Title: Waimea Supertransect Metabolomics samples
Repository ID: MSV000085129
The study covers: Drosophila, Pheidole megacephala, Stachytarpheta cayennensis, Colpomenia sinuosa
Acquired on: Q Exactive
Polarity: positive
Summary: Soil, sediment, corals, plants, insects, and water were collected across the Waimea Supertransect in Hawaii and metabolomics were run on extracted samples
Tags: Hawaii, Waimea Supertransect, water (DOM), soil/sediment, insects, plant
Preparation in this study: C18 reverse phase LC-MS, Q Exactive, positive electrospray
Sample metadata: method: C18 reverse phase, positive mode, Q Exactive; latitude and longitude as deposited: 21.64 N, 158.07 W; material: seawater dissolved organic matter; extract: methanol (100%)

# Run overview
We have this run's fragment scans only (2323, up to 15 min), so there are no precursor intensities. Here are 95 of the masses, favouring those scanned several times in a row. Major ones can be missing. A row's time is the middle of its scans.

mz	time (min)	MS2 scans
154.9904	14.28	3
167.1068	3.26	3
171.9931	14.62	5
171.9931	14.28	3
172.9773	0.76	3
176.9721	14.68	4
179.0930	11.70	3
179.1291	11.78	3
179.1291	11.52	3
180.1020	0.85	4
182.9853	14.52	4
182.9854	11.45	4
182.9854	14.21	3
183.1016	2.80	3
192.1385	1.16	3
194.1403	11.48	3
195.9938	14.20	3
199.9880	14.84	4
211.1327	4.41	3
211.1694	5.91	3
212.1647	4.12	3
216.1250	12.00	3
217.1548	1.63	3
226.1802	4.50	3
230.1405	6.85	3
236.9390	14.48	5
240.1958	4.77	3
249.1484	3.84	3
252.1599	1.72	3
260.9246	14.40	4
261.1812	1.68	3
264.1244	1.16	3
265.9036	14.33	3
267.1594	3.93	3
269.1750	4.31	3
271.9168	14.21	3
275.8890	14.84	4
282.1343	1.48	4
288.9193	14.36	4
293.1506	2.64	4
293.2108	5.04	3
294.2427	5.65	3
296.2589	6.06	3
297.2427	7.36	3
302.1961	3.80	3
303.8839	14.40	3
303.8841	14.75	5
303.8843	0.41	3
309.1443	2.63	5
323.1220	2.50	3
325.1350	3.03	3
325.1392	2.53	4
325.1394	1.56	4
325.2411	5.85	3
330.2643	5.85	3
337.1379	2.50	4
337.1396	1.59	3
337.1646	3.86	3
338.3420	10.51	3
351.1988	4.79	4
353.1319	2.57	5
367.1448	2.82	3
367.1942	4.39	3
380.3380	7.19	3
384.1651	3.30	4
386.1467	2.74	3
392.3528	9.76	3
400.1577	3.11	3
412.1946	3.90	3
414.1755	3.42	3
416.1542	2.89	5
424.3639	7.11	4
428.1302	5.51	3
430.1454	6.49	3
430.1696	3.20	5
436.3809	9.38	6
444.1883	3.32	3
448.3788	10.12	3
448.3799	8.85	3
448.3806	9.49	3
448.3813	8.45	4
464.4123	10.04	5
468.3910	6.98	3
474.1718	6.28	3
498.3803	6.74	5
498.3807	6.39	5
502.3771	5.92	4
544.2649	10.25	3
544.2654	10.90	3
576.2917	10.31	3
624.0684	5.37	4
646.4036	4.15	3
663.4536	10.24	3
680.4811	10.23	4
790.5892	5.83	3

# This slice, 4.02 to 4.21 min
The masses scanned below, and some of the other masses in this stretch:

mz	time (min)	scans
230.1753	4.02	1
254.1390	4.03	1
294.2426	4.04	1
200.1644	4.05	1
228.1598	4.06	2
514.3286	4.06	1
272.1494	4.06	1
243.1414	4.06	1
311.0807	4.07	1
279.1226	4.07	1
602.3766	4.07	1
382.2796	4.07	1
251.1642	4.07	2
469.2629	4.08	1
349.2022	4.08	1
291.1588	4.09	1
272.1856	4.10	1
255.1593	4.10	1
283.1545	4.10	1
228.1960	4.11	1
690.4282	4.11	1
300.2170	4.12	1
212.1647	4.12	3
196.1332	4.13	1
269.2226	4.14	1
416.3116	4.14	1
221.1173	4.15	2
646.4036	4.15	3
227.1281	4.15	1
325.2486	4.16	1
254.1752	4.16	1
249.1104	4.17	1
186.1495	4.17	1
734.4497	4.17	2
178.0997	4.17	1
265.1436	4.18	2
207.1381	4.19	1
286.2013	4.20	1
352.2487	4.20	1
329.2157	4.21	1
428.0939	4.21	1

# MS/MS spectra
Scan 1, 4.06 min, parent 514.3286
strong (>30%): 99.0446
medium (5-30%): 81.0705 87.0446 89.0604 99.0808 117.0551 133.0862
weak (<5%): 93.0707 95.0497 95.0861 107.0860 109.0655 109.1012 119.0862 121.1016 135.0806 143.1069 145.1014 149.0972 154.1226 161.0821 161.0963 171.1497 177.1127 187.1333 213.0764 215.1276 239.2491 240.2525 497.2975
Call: Low-mass fragments fit 117.0551 C5H9O3+, 99.0808 C6H11O+, 99.0446 C5H7O2+, 89.0604 C4H9O2+, 87.0446 C4H7O2+, 81.0705 C6H9+. Formula: undetermined. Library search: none.

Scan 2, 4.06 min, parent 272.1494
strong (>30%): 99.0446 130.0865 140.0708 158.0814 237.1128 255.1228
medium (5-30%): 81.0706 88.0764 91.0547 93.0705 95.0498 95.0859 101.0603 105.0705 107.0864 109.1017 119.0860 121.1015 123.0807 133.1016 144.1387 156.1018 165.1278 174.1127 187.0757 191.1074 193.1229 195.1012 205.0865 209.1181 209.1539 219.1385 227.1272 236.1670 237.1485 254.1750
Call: Ion formula probably C13H22NO5+.
Peaks: 255.1228 = C13H19O5+ (NH3 lost); 237.1128 = C13H17O4+ (H2O + NH3 lost); 209.1181 = C12H17O3+ (CH5NO2 lost); 205.0865 = C12H13O3+; 193.1229 = C12H17O2+ (CH5NO3 lost); 191.1074 = C12H15O2+; 187.0757 = C12H11O2+; 174.1127 = C8H16NO3+ (C5H6O2 lost); 165.1278 = C11H17O+; 158.0814 = C7H12NO3+; 156.1018 = C8H14NO2+; 133.1016 = C10H13+; 123.0807 = C8H11O+; 121.1015 = C9H13+; 119.0860 = C9H11+; 109.1017 = C8H13+; 107.0864 = C8H11+; 105.0705 = C8H9+; 101.0603 = C5H9O2+; 99.0446 = C5H7O2+; 95.0859 = C7H11+; 95.0498 = C6H7O+; 93.0705 = C7H9+; 91.0547 = C7H7+; 81.0706 = C6H9+

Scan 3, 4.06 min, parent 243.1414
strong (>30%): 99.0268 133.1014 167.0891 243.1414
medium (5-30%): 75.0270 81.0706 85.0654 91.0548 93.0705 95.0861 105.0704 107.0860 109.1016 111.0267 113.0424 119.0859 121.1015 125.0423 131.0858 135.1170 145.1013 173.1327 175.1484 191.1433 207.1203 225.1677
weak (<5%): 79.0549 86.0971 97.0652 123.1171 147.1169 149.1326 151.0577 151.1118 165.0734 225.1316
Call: Composition C13H23O2S+; not identified further.
Peaks: 243.1414 = C13H23O2S+ precursor; 225.1316 = C13H21OS+ (H2O lost); 207.1203 = C13H19S+ (2 H2O lost); 191.1433 = C13H19O+; 175.1484 = C13H19+; 173.1327 = C13H17+; 167.0891 = C10H15S+ (C3H8O2 lost); 165.0734 = C10H13S+; 149.1326 = C11H17+ (C2H6O2S lost); 147.1169 = C11H15+; 145.1013 = C11H13+; 135.1170 = C10H15+; 133.1014 = C10H13+; 131.0858 = C10H11+; 125.0423 = C7H9S+; 123.1171 = C9H15+; 121.1015 = C9H13+; 119.0859 = C9H11+; 113.0424 = C6H9S+; 111.0267 = C6H7S+; 109.1016 = C8H13+; 107.0860 = C8H11+; 105.0704 = C8H9+; 99.0268 = C5H7S+; 95.0861 = C7H11+; 93.0705 = C7H9+; 91.0548 = C7H7+; 85.0654 = C5H9O+; 81.0706 = C6H9+; 79.0549 = C6H7+; 75.0270 = C3H7S+

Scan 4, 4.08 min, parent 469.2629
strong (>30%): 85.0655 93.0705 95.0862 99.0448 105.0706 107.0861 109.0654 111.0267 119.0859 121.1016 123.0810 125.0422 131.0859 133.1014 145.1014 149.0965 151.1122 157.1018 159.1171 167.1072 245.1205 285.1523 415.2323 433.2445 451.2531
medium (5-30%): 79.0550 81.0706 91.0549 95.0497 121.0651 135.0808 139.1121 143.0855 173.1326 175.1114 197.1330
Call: Ion formula probably C25H41O6S+.
Peaks: 451.2531 = C25H39O5S+ (H2O lost); 433.2445 = C25H37O4S+ (2 H2O lost); 415.2323 = C25H35O3S+ (3 H2O lost); 285.1523 = C15H25O3S+; 197.1330 = C15H17+; 173.1326 = C13H17+; 167.1072 = C10H15O2+; 159.1171 = C12H15+; 157.1018 = C12H13+; 151.1122 = C10H15O+; 149.0965 = C10H13O+; 145.1014 = C11H13+; 143.0855 = C11H11+; 139.1121 = C9H15O+; 135.0808 = C9H11O+; 133.1014 = C10H13+; 131.0859 = C10H11+; 125.0422 = C7H9S+; 123.0810 = C8H11O+; 121.1016 = C9H13+; 121.0651 = C8H9O+; 119.0859 = C9H11+; 111.0267 = C6H7S+; 109.0654 = C7H9O+; 107.0861 = C8H11+; 105.0706 = C8H9+; 99.0448 = C5H7O2+; 95.0862 = C7H11+; 95.0497 = C6H7O+; 93.0705 = C7H9+; 91.0549 = C7H7+; 85.0655 = C5H9O+; 81.0706 = C6H9+; 79.0550 = C6H7+

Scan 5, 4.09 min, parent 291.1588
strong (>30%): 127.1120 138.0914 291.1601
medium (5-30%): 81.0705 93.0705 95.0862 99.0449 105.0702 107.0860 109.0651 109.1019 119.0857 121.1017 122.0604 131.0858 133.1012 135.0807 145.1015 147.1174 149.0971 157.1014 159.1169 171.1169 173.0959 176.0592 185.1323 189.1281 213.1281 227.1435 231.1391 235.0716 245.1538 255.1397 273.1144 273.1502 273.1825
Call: Composition C17H23O4+; not identified further.
Peaks: 291.1601 = C17H23O4+ precursor; 273.1502 = C17H21O3+ (H2O lost); 255.1397 = C17H19O2+ (2 H2O lost); 245.1538 = C16H21O2+ (CH2O2 lost); 231.1391 = C15H19O2+ (C2H4O2 lost); 227.1435 = C16H19O+ (CH2O2 + H2O lost); 213.1281 = C15H17O+ (C2H6O3 lost); 189.1281 = C13H17O+; 173.0959 = C12H13O+; 171.1169 = C13H15+; 159.1169 = C12H15+; 157.1014 = C12H13+; 149.0971 = C10H13O+; 147.1174 = C11H15+; 145.1015 = C11H13+; 135.0807 = C9H11O+; 133.1012 = C10H13+; 131.0858 = C10H11+; 127.1120 = C8H15O+; 121.1017 = C9H13+; 119.0857 = C9H11+; 109.1019 = C8H13+; 109.0651 = C7H9O+; 107.0860 = C8H11+; 105.0702 = C8H9+; 99.0449 = C5H7O2+; 95.0862 = C7H11+; 93.0705 = C7H9+; 81.0705 = C6H9+

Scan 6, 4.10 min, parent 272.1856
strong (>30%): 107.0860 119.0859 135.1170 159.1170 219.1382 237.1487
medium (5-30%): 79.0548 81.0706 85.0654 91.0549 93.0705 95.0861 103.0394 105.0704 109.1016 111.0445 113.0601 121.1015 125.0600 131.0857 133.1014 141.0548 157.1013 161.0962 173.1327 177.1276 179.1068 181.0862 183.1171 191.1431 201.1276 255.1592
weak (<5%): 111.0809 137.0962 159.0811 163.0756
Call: Ion C14H26NO4+, likely [M+NH4]+ of C14H22O4; structure open.
Peaks: 255.1592 = C14H23O4+ (NH3 lost); 237.1487 = C14H21O3+ (H2O + NH3 lost); 219.1382 = C14H19O2+ (2 H2O + NH3 lost); 201.1276 = C14H17O+; 191.1431 = C13H19O+; 183.1171 = C14H15+; 179.1068 = C11H15O2+; 177.1276 = C12H17O+; 173.1327 = C13H17+; 161.0962 = C11H13O+; 159.1170 = C12H15+; 159.0811 = C11H11O+; 157.1013 = C12H13+; 141.0548 = C7H9O3+; 137.0962 = C9H13O+; 135.1170 = C10H15+; 133.1014 = C10H13+; 131.0857 = C10H11+; 125.0600 = C7H9O2+; 121.1015 = C9H13+; 119.0859 = C9H11+; 113.0601 = C6H9O2+; 111.0809 = C7H11O+; 111.0445 = C6H7O2+; 109.1016 = C8H13+; 107.0860 = C8H11+; 105.0704 = C8H9+; 103.0394 = C4H7O3+; 95.0861 = C7H11+; 93.0705 = C7H9+; 91.0549 = C7H7+; 85.0654 = C5H9O+; 81.0706 = C6H9+; 79.0548 = C6H7+

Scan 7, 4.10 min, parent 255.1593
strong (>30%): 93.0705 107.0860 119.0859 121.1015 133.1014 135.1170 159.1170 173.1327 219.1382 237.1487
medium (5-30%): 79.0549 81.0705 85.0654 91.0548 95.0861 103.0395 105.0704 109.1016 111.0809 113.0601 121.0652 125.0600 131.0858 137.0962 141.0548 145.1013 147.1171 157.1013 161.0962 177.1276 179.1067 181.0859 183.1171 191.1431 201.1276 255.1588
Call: Comes out with scan 6, and the two masses fit one molecule, C14H22O4, as [M+NH4]+ there and [M+H]+ here. So this ion is probably C14H23O4+.
Peaks: 255.1588 = C14H23O4+ precursor; 237.1487 = C14H21O3+ (H2O lost); 219.1382 = C14H19O2+ (2 H2O lost); 201.1276 = C14H17O+ (3 H2O lost); 191.1431 = C13H19O+ (CH2O2 + H2O lost); 183.1171 = C14H15+; 181.0859 = C10H13O3+ (C4H10O lost); 179.1067 = C11H15O2+ (C3H8O2 lost); 177.1276 = C12H17O+ (C2H6O3 lost); 173.1327 = C13H17+; 161.0962 = C11H13O+; 159.1170 = C12H15+; 157.1013 = C12H13+; 147.1171 = C11H15+; 145.1013 = C11H13+; 141.0548 = C7H9O3+; 137.0962 = C9H13O+; 135.1170 = C10H15+; 133.1014 = C10H13+; 131.0858 = C10H11+; 125.0600 = C7H9O2+; 121.1015 = C9H13+; 121.0652 = C8H9O+; 119.0859 = C9H11+; 113.0601 = C6H9O2+; 111.0809 = C7H11O+; 109.1016 = C8H13+; 107.0860 = C8H11+; 105.0704 = C8H9+; 103.0395 = C4H7O3+; 95.0861 = C7H11+; 93.0705 = C7H9+; 91.0548 = C7H7+; 85.0654 = C5H9O+; 81.0705 = C6H9+; 79.0549 = C6H7+

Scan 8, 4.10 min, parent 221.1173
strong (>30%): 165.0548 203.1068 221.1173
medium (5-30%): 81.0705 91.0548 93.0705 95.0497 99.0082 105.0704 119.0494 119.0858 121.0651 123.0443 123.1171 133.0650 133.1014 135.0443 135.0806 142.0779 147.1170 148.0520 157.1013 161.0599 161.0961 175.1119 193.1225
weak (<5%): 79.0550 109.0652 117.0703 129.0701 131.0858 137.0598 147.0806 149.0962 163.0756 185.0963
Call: Composition C13H17O3+; not identified further.
Peaks: 221.1173 = C13H17O3+ precursor; 203.1068 = C13H15O2+ (H2O lost); 193.1225 = C12H17O2+ (CO lost); 175.1119 = C12H15O+ (CH2O2 lost); 165.0548 = C9H9O3+ (C4H8 lost); 163.0756 = C10H11O2+ (C3H6O lost); 161.0961 = C11H13O+ (C2H4O2 lost); 161.0599 = C10H9O2+ (C3H8O lost); 157.1013 = C12H13+ (CH2O2 + H2O lost); 148.0520 = C9H8O2+•; 147.1170 = C11H15+ (C2H2O3 lost); 147.0806 = C10H11O+ (C3H6O2 lost); 137.0598 = C8H9O2+ (C5H8O lost); 135.0806 = C9H11O+ (C4H6O2 lost); 135.0443 = C8H7O2+ (C5H10O lost); 133.1014 = C10H13+ (C3H4O3 lost); 133.0650 = C9H9O+ (C4H8O2 lost); 131.0858 = C10H11+ (C3H6O3 lost); 123.1171 = C9H15+ (C4H2O3 lost); 123.0443 = C7H7O2+ (C6H10O lost); 121.0651 = C8H9O+; 119.0858 = C9H11+; 119.0494 = C8H7O+; 109.0652 = C7H9O+; 105.0704 = C8H9+; 99.0082 = C4H3O3+; 95.0497 = C6H7O+; 93.0705 = C7H9+; 91.0548 = C7H7+; 81.0705 = C6H9+; 79.0550 = C6H7+

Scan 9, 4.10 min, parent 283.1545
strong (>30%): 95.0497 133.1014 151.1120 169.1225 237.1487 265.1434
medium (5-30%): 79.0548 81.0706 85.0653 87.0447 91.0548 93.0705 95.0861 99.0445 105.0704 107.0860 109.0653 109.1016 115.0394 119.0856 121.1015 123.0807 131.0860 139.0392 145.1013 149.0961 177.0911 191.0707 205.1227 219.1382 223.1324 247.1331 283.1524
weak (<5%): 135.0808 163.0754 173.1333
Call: Composition C15H23O5+; not identified further.
Peaks: 283.1524 = C15H23O5+ precursor; 247.1331 = C15H19O3+ (2 H2O lost); 237.1487 = C14H21O3+ (CH2O2 lost); 219.1382 = C14H19O2+ (CH2O2 + H2O lost); 205.1227 = C13H17O2+ (C2H6O3 lost); 177.0911 = C11H13O2+; 173.1333 = C13H17+; 169.1225 = C10H17O2+; 163.0754 = C10H11O2+; 151.1120 = C10H15O+; 149.0961 = C10H13O+; 145.1013 = C11H13+; 139.0392 = C7H7O3+; 135.0808 = C9H11O+; 133.1014 = C10H13+; 131.0860 = C10H11+; 123.0807 = C8H11O+; 121.1015 = C9H13+; 119.0856 = C9H11+; 115.0394 = C5H7O3+; 109.1016 = C8H13+; 109.0653 = C7H9O+; 107.0860 = C8H11+; 105.0704 = C8H9+; 99.0445 = C5H7O2+; 95.0861 = C7H11+; 95.0497 = C6H7O+; 93.0705 = C7H9+; 91.0548 = C7H7+; 87.0447 = C4H7O2+; 85.0653 = C5H9O+; 81.0706 = C6H9+; 79.0548 = C6H7+

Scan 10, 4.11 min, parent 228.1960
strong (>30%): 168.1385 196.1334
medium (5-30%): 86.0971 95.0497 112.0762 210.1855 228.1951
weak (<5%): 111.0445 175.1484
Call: Composition C13H26NO2+; not identified further.

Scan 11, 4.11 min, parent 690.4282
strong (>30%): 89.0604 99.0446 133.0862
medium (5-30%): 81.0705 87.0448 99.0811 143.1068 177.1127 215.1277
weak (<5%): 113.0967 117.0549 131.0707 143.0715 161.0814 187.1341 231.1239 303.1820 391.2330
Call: Ion C31H64NO15+, likely [M+NH4]+ of C31H60O15; structure open. Class: Organooxygen compounds.
Peaks: 187.1341 = C10H19O3+; 177.1127 = C8H17O4+; 143.1068 = C8H15O2+; 133.0862 = C6H13O3+; 99.0811 = C6H11O+; 99.0446 = C5H7O2+; 89.0604 = C4H9O2+; 87.0448 = C4H7O2+; 81.0705 = C6H9+
Structure candidates for C31H60O15 [M+NH4]+, most likely first: C#CCOCCOCCOCCOCCOCCOCCOCCOCCOCCOCCOCCOCCOCCOCCO, p=19%; C=CC(=O)OCCOCCOCCOCCOCCOCCOCCOCCOCCOCCOCCOCCOCCOCC, p=6%; not listed, p=75%

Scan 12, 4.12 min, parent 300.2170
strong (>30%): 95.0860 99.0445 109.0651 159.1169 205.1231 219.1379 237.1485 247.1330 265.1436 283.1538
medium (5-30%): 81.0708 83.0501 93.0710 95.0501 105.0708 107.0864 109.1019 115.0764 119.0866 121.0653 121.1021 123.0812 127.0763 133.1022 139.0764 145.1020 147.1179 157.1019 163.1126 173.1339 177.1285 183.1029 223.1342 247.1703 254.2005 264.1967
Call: Precursor loses 2 H2O to 264.1967. Low-mass fragments fit 139.0764 C8H11O2+, 127.0763 C7H11O2+, 123.0812 C8H11O+, 121.1021 C9H13+, 115.0764 C6H11O2+, 109.1019 C8H13+, 109.0651 C7H9O+, 107.0864 C8H11+, 99.0445 C5H7O2+, 95.0860 C7H11+, 95.0501 C6H7O+, 93.0710 C7H9+, 83.0501 C5H7O+, 81.0708 C6H9+. Formula: undetermined. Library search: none.

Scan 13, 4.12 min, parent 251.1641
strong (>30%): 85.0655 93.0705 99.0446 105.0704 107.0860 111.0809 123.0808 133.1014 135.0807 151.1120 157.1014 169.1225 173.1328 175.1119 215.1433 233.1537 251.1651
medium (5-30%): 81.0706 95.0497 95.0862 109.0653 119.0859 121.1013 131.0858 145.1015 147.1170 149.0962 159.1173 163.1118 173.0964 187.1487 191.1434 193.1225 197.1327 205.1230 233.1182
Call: Ion C15H23O3+, likely [M+H]+ of C15H22O3; structure open.
Peaks: 251.1651 = C15H23O3+ precursor; 215.1433 = C15H19O+ (2 H2O lost); 205.1230 = C13H17O2+ (C2H6O lost); 197.1327 = C15H17+ (3 H2O lost); 193.1225 = C12H17O2+ (C3H6O lost); 191.1434 = C13H19O+ (C2H4O2 lost); 187.1487 = C14H19+ (CH2O2 + H2O lost); 175.1119 = C12H15O+ (C3H8O2 lost); 173.1328 = C13H17+ (C2H6O3 lost); 173.0964 = C12H13O+; 169.1225 = C10H17O2+ (C5H6O lost); 163.1118 = C11H15O+ (C4H8O2 lost); 159.1173 = C12H15+ (C3H8O3 lost); 157.1014 = C12H13+; 151.1120 = C10H15O+; 149.0962 = C10H13O+; 147.1170 = C11H15+; 145.1015 = C11H13+; 135.0807 = C9H11O+; 133.1014 = C10H13+; 131.0858 = C10H11+; 123.0808 = C8H11O+; 121.1013 = C9H13+; 119.0859 = C9H11+; 111.0809 = C7H11O+; 109.0653 = C7H9O+; 107.0860 = C8H11+; 105.0704 = C8H9+; 99.0446 = C5H7O2+; 95.0862 = C7H11+; 95.0497 = C6H7O+; 93.0705 = C7H9+; 85.0655 = C5H9O+; 81.0706 = C6H9+

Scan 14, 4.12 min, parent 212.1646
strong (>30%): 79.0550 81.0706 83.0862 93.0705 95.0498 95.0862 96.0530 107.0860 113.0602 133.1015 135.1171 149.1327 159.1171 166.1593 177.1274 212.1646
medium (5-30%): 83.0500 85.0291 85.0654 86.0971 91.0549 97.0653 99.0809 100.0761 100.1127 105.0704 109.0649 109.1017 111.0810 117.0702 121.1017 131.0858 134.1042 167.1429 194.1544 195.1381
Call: Composition C12H22NO2+; not identified further.
Peaks: 212.1646 = C12H22NO2+ precursor; 195.1381 = C12H19O2+ (NH3 lost); 194.1544 = C12H20NO+ (H2O lost); 177.1274 = C12H17O+ (H2O + NH3 lost); 167.1429 = C11H19O+ (CH3NO lost); 166.1593 = C11H20N+ (CH2O2 lost); 159.1171 = C12H15+ (2 H2O + NH3 lost); 149.1327 = C11H17+ (CH5NO2 lost); 135.1171 = C10H15+ (C2H7NO2 lost); 133.1015 = C10H13+; 131.0858 = C10H11+; 121.1017 = C9H13+ (C3H9NO2 lost); 117.0702 = C9H9+; 113.0602 = C6H9O2+ (C6H13N lost); 111.0810 = C7H11O+; 109.1017 = C8H13+; 109.0649 = C7H9O+; 107.0860 = C8H11+; 105.0704 = C8H9+; 100.1127 = C6H14N+; 100.0761 = C5H10NO+; 99.0809 = C6H11O+; 97.0653 = C6H9O+; 95.0862 = C7H11+; 95.0498 = C6H7O+; 93.0705 = C7H9+; 91.0549 = C7H7+; 86.0971 = C5H12N+; 85.0654 = C5H9O+; 85.0291 = C4H5O2+; 83.0862 = C6H11+; 83.0500 = C5H7O+; 81.0706 = C6H9+; 79.0550 = C6H7+

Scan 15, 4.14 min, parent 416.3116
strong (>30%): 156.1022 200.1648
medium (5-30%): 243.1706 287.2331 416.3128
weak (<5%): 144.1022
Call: Ranked ion formulas (unconfirmed): C21H42N3O5+, score 0.58. If right, neutral C21H41N3O5, [M+H]+. Under C21H42N3O5+: peaks explained: 287.2331 C15H31N2O3+, 243.1706 C12H23N2O3+, 200.1648 C11H22NO2+, 156.1022 C8H14NO2+. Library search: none.

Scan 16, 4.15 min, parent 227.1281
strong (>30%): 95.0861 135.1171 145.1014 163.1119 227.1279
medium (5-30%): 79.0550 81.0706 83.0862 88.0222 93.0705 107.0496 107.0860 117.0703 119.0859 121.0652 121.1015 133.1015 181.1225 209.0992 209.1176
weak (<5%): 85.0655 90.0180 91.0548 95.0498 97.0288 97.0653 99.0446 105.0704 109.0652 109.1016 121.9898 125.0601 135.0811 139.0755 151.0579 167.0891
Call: Ion C12H19O4+, likely [M+H]+ of C12H18O4; structure open.
Peaks: 227.1279 = C12H19O4+ precursor; 209.1176 = C12H17O3+ (H2O lost); 181.1225 = C11H17O2+ (CH2O2 lost); 163.1119 = C11H15O+ (CH2O2 + H2O lost); 145.1014 = C11H13+; 135.1171 = C10H15+ (C2H4O4 lost); 133.1015 = C10H13+ (C2H6O4 lost); 121.1015 = C9H13+; 121.0652 = C8H9O+; 119.0859 = C9H11+; 117.0703 = C9H9+; 107.0860 = C8H11+; 107.0496 = C7H7O+; 105.0704 = C8H9+; 99.0446 = C5H7O2+; 95.0861 = C7H11+; 95.0498 = C6H7O+; 93.0705 = C7H9+; 91.0548 = C7H7+; 83.0862 = C6H11+; 81.0706 = C6H9+; 79.0550 = C6H7+

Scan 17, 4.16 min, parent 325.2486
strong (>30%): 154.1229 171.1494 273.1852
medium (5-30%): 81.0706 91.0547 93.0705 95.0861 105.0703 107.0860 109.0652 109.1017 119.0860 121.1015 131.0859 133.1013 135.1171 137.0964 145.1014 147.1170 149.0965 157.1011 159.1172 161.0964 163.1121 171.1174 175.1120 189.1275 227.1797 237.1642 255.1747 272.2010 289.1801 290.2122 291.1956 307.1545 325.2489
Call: Ion C18H33N2O3+, likely [M+H]+ of C18H32N2O3; structure open. This scan alone may not settle the call.
Peaks: 325.2489 = C18H33N2O3+ precursor; 290.2122 = C18H28NO2+ (H2O + NH3 lost); 272.2010 = C18H26NO+ (2 H2O + NH3 lost); 227.1797 = C17H23+; 175.1120 = C12H15O+; 171.1494 = C9H19N2O+; 171.1174 = C13H15+; 163.1121 = C11H15O+; 161.0964 = C11H13O+; 159.1172 = C12H15+; 157.1011 = C12H13+; 154.1229 = C9H16NO+; 149.0965 = C10H13O+; 147.1170 = C11H15+; 145.1014 = C11H13+; 137.0964 = C9H13O+; 135.1171 = C10H15+; 133.1013 = C10H13+; 131.0859 = C10H11+; 121.1015 = C9H13+; 119.0860 = C9H11+; 109.1017 = C8H13+; 109.0652 = C7H9O+; 107.0860 = C8H11+; 105.0703 = C8H9+; 95.0861 = C7H11+; 93.0705 = C7H9+; 91.0547 = C7H7+; 81.0706 = C6H9+

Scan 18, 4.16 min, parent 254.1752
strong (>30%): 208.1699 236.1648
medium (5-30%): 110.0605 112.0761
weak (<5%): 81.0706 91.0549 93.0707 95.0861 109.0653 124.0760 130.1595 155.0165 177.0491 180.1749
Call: Ion C14H24NO3+, likely [M+H]+ of C14H23NO3; structure open.
Peaks: 236.1648 = C14H22NO2+ (H2O lost); 208.1699 = C13H22NO+ (CH2O2 lost); 112.0761 = C6H10NO+; 110.0605 = C6H8NO+

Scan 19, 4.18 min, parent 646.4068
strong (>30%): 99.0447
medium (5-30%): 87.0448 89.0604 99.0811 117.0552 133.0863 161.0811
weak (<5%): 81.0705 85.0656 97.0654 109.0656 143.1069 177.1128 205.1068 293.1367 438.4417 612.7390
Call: Low-mass fragments fit 133.0863 C6H13O3+, 117.0552 C5H9O3+, 99.0811 C6H11O+, 99.0447 C5H7O2+, 89.0604 C4H9O2+, 87.0448 C4H7O2+. Ranked ion formulas (unconfirmed): C35H56N3O8+, score 0.48. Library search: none.

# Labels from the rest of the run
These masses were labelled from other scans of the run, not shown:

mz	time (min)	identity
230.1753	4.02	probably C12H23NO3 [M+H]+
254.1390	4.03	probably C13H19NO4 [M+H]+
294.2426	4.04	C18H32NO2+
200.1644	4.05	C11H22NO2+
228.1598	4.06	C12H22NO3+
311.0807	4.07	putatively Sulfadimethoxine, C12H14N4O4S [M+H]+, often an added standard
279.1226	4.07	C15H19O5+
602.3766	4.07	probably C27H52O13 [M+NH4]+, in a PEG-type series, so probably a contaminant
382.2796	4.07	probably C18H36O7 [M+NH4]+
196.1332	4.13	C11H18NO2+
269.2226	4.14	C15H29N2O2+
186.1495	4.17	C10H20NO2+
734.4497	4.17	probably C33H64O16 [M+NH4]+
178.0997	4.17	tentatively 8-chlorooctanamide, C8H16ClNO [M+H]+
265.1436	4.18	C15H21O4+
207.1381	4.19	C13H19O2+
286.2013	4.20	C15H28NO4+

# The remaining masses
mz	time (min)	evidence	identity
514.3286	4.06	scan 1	not assigned
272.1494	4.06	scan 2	tentatively C13H22NO5+
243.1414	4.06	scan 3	C13H23O2S+
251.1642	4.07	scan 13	probably C15H22O3 [M+H]+
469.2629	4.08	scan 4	tentatively C25H41O6S+
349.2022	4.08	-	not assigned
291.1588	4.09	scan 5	C17H23O4+
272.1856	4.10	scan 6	probably C14H22O4 [M+NH4]+
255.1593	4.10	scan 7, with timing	probably [M+H]+ of the molecule that gives 272.1856 (C14H22O4)
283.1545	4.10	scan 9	C15H23O5+
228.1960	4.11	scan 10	probably C13H26NO2+
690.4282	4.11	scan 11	probably C31H60O15 [M+NH4]+, in a PEG-type series, so probably a contaminant
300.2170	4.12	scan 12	not assigned
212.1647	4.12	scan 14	C12H22NO2+
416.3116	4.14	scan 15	not assigned
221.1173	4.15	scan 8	C13H17O3+
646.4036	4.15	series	likely an ethoxylated polymer, one of a series 44.026 Da apart in neutral mass
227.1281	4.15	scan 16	probably C12H18O4 [M+H]+
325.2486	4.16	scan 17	probably C18H32N2O3 [M+H]+
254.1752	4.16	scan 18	probably C14H23NO3 [M+H]+
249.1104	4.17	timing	probably [M+Na]+ of the molecule that gives 227.1281 (C12H18O4)
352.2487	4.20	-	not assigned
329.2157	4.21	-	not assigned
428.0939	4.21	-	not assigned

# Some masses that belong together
- At 4.10 min, 2 masses probably come from one molecule, C14H22O4: 272.1856 [M+NH4]+ and 255.1593 [M+H]+.
- At 4.15 min, 2 masses probably come from one molecule, C12H18O4: 227.1281 [M+H]+ and 249.1104 [M+Na]+.